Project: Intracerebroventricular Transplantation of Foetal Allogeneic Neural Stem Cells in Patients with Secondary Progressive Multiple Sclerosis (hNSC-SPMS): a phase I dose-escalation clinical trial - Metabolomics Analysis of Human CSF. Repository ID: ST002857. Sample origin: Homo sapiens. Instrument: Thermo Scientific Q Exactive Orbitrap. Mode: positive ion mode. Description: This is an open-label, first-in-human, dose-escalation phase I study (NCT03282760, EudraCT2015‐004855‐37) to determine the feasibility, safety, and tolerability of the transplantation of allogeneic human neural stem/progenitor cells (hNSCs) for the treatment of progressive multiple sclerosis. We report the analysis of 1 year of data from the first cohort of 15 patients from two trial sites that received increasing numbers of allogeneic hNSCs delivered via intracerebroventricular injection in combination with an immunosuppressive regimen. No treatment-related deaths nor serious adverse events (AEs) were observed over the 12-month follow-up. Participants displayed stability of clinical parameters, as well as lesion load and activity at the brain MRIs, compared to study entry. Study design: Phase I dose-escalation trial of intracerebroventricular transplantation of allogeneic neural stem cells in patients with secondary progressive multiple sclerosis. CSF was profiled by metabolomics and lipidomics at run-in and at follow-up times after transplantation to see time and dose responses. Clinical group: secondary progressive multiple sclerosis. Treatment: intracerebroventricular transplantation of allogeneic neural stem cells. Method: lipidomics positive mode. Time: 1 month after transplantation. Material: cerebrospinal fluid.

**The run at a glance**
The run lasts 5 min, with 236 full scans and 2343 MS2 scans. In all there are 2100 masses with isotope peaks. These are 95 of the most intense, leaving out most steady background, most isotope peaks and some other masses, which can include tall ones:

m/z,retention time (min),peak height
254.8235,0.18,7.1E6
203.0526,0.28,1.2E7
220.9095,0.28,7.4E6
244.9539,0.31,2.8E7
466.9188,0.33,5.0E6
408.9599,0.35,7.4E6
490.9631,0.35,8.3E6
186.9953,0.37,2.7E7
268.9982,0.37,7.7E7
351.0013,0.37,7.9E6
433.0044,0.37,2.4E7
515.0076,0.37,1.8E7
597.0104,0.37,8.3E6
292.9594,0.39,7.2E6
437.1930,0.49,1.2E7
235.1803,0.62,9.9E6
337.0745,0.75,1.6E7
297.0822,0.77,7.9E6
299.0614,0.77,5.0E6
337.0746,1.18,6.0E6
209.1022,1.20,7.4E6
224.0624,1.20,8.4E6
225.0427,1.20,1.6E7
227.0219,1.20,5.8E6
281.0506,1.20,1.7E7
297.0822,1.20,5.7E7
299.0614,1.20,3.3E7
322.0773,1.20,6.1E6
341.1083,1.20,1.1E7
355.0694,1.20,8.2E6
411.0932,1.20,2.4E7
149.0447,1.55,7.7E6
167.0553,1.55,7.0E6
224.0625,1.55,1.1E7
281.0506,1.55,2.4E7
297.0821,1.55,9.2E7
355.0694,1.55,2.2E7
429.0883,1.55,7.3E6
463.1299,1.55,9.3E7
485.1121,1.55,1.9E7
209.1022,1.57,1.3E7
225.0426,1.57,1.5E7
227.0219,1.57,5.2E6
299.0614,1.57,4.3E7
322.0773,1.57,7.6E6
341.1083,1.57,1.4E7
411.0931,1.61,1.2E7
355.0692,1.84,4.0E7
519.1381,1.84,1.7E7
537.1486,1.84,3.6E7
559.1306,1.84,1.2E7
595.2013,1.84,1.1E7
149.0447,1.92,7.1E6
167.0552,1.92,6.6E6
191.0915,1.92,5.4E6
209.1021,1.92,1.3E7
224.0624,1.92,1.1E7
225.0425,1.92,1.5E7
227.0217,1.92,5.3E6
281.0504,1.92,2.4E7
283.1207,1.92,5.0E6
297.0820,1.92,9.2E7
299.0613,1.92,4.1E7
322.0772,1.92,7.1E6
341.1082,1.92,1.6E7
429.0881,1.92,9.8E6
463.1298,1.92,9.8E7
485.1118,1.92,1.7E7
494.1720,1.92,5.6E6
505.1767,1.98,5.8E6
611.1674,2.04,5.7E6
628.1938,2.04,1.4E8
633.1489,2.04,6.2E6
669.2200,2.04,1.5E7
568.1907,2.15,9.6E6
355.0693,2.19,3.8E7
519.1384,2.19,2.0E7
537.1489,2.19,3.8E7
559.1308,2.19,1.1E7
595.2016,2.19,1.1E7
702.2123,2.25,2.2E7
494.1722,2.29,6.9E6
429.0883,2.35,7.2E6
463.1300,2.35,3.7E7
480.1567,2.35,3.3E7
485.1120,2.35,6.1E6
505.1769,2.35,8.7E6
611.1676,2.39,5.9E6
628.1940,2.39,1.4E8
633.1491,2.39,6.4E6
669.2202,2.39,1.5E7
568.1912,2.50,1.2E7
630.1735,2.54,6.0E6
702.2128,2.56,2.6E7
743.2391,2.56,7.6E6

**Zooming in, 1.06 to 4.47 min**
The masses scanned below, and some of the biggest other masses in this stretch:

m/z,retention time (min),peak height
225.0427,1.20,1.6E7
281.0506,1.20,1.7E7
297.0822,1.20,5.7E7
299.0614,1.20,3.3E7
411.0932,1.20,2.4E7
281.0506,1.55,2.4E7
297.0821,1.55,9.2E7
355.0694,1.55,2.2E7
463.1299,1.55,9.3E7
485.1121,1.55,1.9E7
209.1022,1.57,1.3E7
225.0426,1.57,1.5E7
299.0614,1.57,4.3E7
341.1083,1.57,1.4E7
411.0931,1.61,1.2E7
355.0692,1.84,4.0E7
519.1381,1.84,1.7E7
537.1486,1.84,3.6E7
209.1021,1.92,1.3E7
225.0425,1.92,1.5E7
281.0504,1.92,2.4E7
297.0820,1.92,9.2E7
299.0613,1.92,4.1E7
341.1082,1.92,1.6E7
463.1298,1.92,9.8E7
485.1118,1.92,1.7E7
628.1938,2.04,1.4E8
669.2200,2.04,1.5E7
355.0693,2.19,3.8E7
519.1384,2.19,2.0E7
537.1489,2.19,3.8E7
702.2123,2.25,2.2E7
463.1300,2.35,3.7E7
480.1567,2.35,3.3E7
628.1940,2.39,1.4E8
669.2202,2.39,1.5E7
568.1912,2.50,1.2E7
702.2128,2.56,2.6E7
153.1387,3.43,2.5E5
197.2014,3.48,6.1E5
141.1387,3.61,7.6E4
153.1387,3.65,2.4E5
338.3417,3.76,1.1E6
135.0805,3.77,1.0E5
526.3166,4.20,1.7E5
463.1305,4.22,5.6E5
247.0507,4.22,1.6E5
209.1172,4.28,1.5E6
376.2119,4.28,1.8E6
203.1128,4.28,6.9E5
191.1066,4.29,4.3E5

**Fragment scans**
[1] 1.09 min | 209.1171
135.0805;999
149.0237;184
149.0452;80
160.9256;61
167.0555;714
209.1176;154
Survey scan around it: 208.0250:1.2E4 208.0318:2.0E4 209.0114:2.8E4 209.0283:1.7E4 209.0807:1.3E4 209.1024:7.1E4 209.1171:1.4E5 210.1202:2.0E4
Ion formula C12H17O3+; adduct and structure open.
Assigned peaks:
  209.1176: C12H17O3+ precursor
  135.0805: C9H11O+ (loss of C3H6O2)

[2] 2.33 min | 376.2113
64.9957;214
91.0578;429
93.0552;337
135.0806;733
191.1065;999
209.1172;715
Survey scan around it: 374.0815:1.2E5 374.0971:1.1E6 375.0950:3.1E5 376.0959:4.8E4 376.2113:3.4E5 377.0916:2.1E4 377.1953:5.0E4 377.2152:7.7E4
Tentatively Bisphenol A (2,3-dihydroxypropyl) glycidyl ether, CC(C)(c1ccc(OCC(O)CO)cc1)c1ccc(OCC2CO2)cc1 (C21H26O5, [M+NH4]+). Likely class: Benzene and substituted derivatives.
Assigned peaks:
  209.1172: C12H17O3+
  191.1065: C12H15O2+
  135.0806: C9H11O+
  93.0552: C3H9O3+
Possible structures for C21H26O5 [M+NH4]+ (probability):
  Bisphenol A (2,3-dihydroxypropyl) glycidyl ether, CC(C)(c1ccc(OCC(O)CO)cc1)c1ccc(OCC2CO2)cc1, p=0.57
  none of these, p=0.43

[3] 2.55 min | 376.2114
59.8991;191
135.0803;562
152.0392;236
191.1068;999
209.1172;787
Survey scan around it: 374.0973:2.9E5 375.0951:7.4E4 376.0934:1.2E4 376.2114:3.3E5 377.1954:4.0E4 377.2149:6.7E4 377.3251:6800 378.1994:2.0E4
Likely Bisphenol A (2,3-dihydroxypropyl) glycidyl ether, CC(C)(c1ccc(OCC(O)CO)cc1)c1ccc(OCC2CO2)cc1 (C21H26O5, [M+NH4]+). Likely class: Benzene and substituted derivatives.
Assigned peaks:
  209.1172: C12H17O3+ (*C(C)(C)c1ccc(OCC(O)CO)cc1)
  191.1068: C12H15O2+ (*C(C)(C)c1ccc(OCC2CO2)cc1)
  135.0803: C9H11O+
Possible structures for C21H26O5 [M+NH4]+ (probability):
  Bisphenol A (2,3-dihydroxypropyl) glycidyl ether, CC(C)(c1ccc(OCC(O)CO)cc1)c1ccc(OCC2CO2)cc1, p=0.71
  COC(O)COc1ccc(C(C)(C)c2ccc(OCC3CO3)cc2)cc1, p=0.11
  none of these, p=0.18

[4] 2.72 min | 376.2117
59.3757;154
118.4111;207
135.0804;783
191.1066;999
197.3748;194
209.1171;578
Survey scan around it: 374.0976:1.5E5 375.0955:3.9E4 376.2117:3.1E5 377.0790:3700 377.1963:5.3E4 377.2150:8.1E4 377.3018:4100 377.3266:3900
Likely Bisphenol A (2,3-dihydroxypropyl) glycidyl ether, CC(C)(c1ccc(OCC(O)CO)cc1)c1ccc(OCC2CO2)cc1 (C21H26O5, [M+NH4]+). Likely class: Benzene and substituted derivatives.
Assigned peaks:
  209.1171: C12H17O3+ (*C(C)(C)c1ccc(OCC(O)CO)cc1)
  191.1066: C12H15O2+ (*C(C)(C)c1ccc(OCC2CO2)cc1)
  135.0804: C9H11O+
Possible structures for C21H26O5 [M+NH4]+ (probability):
  Bisphenol A (2,3-dihydroxypropyl) glycidyl ether, CC(C)(c1ccc(OCC(O)CO)cc1)c1ccc(OCC2CO2)cc1, p=0.88
  none of these, p=0.12

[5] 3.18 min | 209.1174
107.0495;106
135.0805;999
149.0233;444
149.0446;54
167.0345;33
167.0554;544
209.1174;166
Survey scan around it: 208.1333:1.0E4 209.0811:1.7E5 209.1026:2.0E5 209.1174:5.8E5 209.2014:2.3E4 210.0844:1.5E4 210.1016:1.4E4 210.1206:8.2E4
This mass peaks at the same time as that of scan 3, whose fragments include this mass, so it may be a piece formed before the scan. Going by this scan only: Ion formula C12H17O3+; adduct and structure open. Possibly formed in the source.
Assigned peaks:
  209.1174: C12H17O3+ precursor
  135.0805: C9H11O+ (loss of C3H6O2)
  107.0495: C7H7O+

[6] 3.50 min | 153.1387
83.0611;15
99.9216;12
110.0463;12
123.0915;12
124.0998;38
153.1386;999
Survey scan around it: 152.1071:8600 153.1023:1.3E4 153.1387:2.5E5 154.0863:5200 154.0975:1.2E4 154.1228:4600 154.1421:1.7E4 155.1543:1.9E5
Ion formula C9H17N2+; adduct and structure open.
Assigned peaks:
  153.1386: C9H17N2+ precursor
  123.0915: C7H11N2+ (loss of C2H6)
  83.0611: C4H7N2+ (loss of C5H10)

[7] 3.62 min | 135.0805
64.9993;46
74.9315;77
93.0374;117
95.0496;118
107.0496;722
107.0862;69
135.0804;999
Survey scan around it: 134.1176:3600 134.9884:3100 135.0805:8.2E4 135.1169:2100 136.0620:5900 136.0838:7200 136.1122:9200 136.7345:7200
Ion formula C9H11O+; adduct and structure open.
Assigned peaks:
  135.0804: C9H11O+ precursor
  107.0862: C8H11+ (loss of CO)
  107.0496: C7H7O+ (loss of C2H4)
  95.0496: C6H7O+ (loss of C3H4)

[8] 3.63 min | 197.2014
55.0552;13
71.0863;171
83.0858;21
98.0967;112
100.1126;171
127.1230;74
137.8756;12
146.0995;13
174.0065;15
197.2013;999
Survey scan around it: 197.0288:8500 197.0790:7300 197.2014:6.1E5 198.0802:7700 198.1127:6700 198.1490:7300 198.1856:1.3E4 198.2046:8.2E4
Ion formula C12H25N2+; adduct and structure open.
Assigned peaks:
  197.2013: C12H25N2+ precursor
  127.1230: C7H15N2+ (loss of C5H10)
  100.1126: C6H14N+ (loss of C6H11N)
  98.0967: C6H12N+ (loss of C6H13N)
  83.0858: C6H11+
  71.0863: C5H11+
  55.0552: C4H7+

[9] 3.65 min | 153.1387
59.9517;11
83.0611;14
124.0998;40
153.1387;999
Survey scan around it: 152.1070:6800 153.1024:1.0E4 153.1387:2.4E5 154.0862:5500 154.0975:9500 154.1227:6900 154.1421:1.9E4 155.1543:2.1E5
Ion formula C9H17N2+; adduct and structure open.
Assigned peaks:
  153.1387: C9H17N2+ precursor
  83.0611: C4H7N2+ (loss of C5H10)

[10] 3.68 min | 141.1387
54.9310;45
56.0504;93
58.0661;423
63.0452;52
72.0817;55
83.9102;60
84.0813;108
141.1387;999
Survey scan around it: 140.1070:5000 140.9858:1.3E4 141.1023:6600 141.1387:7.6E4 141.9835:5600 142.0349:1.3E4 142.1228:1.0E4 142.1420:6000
Ion formula C8H17N2+; adduct and structure open.
Assigned peaks:
  141.1387: C8H17N2+ precursor
  84.0813: C5H10N+ (loss of C3H7N)
  72.0817: C4H10N+ (loss of C4H7N)
  58.0661: C3H8N+ (loss of C5H9N)
  56.0504: C3H6N+ (loss of C5H11N)

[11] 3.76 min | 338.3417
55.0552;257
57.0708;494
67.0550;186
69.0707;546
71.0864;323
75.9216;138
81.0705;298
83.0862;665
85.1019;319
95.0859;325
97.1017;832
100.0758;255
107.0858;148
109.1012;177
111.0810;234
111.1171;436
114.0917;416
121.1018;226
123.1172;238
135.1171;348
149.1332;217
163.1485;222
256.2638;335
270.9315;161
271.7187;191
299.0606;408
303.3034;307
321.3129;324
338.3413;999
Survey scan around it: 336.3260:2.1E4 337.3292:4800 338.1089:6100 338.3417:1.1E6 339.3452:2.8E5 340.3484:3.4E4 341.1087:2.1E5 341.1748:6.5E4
[M+H]+ of C22H43NO. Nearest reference: FA 22:1 amide; the fit is partial.
Assigned peaks:
  338.3413: C22H44NO+ precursor
  256.2638: C16H34NO+ (loss of C6H10)
  149.1332: C11H17+
  135.1171: C10H15+
  121.1018: C9H13+
  114.0917: C6H12NO+
  111.1171: C8H15+
  109.1012: C8H13+
  107.0858: C8H11+
  100.0758: C5H10NO+
  97.1017: C7H13+
  95.0859: C7H11+
  83.0862: C6H11+
  81.0705: C6H9+
  71.0864: C5H11+
  69.0707: C5H9+
  57.0708: C4H9+
  55.0552: C4H7+

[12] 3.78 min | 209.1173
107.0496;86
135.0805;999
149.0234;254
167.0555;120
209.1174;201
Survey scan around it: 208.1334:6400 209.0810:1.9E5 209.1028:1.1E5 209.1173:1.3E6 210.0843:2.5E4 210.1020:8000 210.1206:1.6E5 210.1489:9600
This mass peaks at the same time as that of scan 3, which has this ion among its fragments, so it may be a piece formed before the scan. Without that clue: Ion formula C12H17O3+; adduct and structure open. Possibly formed in the source.
Assigned peaks:
  209.1174: C12H17O3+ precursor
  135.0805: C9H11O+ (loss of C3H6O2)
  107.0496: C7H7O+

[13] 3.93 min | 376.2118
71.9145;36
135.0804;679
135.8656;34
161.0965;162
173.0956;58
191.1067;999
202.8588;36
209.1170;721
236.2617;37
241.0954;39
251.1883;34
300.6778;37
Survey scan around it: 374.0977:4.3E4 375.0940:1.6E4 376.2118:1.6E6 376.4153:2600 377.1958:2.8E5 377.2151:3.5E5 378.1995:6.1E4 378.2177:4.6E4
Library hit: Bisphenol A (2,3-dihydroxypropyl) glycidyl ether; C21H26O5; [M+NH4]+; C(O)C(O)COc1ccc(C(C)(C)c2ccc(OCC3CO3)cc2)cc1.
Assigned peaks:
  209.1170: C12H17O3+ (*C(C)(C)c1ccc(OCC(O)CO)cc1)
  191.1067: C12H15O2+ (*C(C)(C)c1ccc(OCC2CO2)cc1)
  161.0965: C11H13O+
  135.0804: C9H11O+

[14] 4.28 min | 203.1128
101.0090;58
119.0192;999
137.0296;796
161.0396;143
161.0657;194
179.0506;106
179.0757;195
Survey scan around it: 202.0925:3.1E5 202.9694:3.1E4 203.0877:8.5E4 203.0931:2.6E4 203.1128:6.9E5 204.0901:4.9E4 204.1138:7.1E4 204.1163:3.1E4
Reads as magnesium adduct ion (MgC8H19O4+).

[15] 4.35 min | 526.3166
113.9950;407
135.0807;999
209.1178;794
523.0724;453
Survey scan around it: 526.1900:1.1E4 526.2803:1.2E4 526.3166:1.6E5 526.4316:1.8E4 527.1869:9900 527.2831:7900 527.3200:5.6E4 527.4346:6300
C31H44NO6+; most likely C31H40O6 as [M+NH4]+. No structure assigned. A better scan would help confirm this.
Assigned peaks:
  209.1178: C12H17O3+
  135.0807: C9H11O+
  113.9950: C4H2O4+•
Possible structures for C31H40O6 [M+NH4]+ (probability):
  CC(C)OCC(O)COc1ccc(C(C)(C)c2ccc(OCC(O)COCc3ccccc3)cc2)cc1 (in silico), p=0.17
  none of these, p=0.83

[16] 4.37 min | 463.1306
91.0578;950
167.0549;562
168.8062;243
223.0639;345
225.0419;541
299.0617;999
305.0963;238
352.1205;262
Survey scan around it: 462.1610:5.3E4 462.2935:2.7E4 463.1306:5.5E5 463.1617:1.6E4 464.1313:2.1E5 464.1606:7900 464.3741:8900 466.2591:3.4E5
Likely siloxane background ion.

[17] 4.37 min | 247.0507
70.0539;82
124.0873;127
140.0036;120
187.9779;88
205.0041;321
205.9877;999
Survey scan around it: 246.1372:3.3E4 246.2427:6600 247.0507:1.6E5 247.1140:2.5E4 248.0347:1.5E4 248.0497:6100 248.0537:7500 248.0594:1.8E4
Likely inorganic or metal-containing ion. A better scan would help confirm this.

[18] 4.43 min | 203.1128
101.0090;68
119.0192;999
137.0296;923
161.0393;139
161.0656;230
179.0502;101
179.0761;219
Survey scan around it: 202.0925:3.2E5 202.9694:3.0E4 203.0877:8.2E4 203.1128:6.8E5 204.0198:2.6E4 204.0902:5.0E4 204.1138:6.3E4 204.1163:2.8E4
Reads as magnesium adduct ion (MgC8H19O4+).

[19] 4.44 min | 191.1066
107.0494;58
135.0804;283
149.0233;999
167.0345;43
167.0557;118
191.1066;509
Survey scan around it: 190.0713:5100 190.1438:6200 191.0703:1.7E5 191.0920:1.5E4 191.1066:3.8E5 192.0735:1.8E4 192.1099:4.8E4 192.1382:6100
Ion formula C12H15O2+; adduct and structure open. Another ion of the same compound would help confirm this. Some main peaks are unassigned, so the spectrum may be mixed.

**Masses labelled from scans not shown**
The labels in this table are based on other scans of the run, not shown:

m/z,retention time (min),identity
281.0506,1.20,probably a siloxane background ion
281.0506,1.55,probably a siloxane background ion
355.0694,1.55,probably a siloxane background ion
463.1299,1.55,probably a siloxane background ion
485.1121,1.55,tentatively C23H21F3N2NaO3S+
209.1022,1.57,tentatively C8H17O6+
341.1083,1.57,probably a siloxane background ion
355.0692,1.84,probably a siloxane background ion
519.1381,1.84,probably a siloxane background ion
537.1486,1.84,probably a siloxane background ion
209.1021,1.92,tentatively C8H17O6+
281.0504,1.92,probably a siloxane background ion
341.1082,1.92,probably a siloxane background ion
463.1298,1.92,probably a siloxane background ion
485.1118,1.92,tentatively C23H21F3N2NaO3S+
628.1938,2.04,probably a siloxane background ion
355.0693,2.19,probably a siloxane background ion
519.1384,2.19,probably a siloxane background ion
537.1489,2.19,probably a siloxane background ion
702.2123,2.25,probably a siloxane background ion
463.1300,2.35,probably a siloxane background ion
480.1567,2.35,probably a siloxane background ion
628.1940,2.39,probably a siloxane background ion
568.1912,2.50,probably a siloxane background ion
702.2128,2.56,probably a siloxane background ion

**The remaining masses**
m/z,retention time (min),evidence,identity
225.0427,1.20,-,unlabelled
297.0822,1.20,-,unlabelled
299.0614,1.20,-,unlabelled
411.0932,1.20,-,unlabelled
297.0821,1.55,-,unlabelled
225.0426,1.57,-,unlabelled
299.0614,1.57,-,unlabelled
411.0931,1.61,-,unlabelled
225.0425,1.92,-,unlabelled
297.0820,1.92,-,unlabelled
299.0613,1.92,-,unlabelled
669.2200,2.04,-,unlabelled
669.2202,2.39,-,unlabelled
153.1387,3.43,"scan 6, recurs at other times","C9H17N2+ (perhaps background, or a peak's tail)"
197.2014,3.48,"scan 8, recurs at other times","C12H25N2+ (perhaps background, or a peak's tail)"
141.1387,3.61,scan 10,C8H17N2+
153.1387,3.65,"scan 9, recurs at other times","C9H17N2+ (perhaps background, or a peak's tail)"
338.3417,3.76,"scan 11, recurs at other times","tentatively FA 22:1 amide or an isomer, C22H43NO [M+H]+, usually a lab contaminant (perhaps background, or a peak's tail)"
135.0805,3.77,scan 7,C9H11O+
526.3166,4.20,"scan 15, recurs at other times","probably C31H40O6 [M+NH4]+ (perhaps background, or a peak's tail)"
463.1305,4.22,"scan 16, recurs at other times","probably a siloxane background ion (perhaps background, or a peak's tail)"
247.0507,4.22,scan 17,probably an inorganic or metal-containing ion
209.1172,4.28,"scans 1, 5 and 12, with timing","C12H17O3+, probably an in-source fragment of the molecule that gives 376.2119 (C21H26O5), usually a lab contaminant"
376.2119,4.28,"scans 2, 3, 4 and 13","likely Bisphenol A (2,3-dihydroxypropyl) glycidyl ether, C21H26O5 [M+NH4]+, usually a lab contaminant"
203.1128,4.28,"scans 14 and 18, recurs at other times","probably a magnesium adduct ion (perhaps background, or a peak's tail)"
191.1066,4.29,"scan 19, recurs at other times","probably C12H15O2+ (the spectrum may be mixed) (perhaps background, or a peak's tail)"

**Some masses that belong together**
- At 4.28 min, 2 masses probably come from one molecule, likely Bisphenol A (2,3-dihydroxypropyl) glycidyl ether (C21H26O5), usually a lab contaminant: 376.2119 [M+NH4]+ and 209.1172 fragment.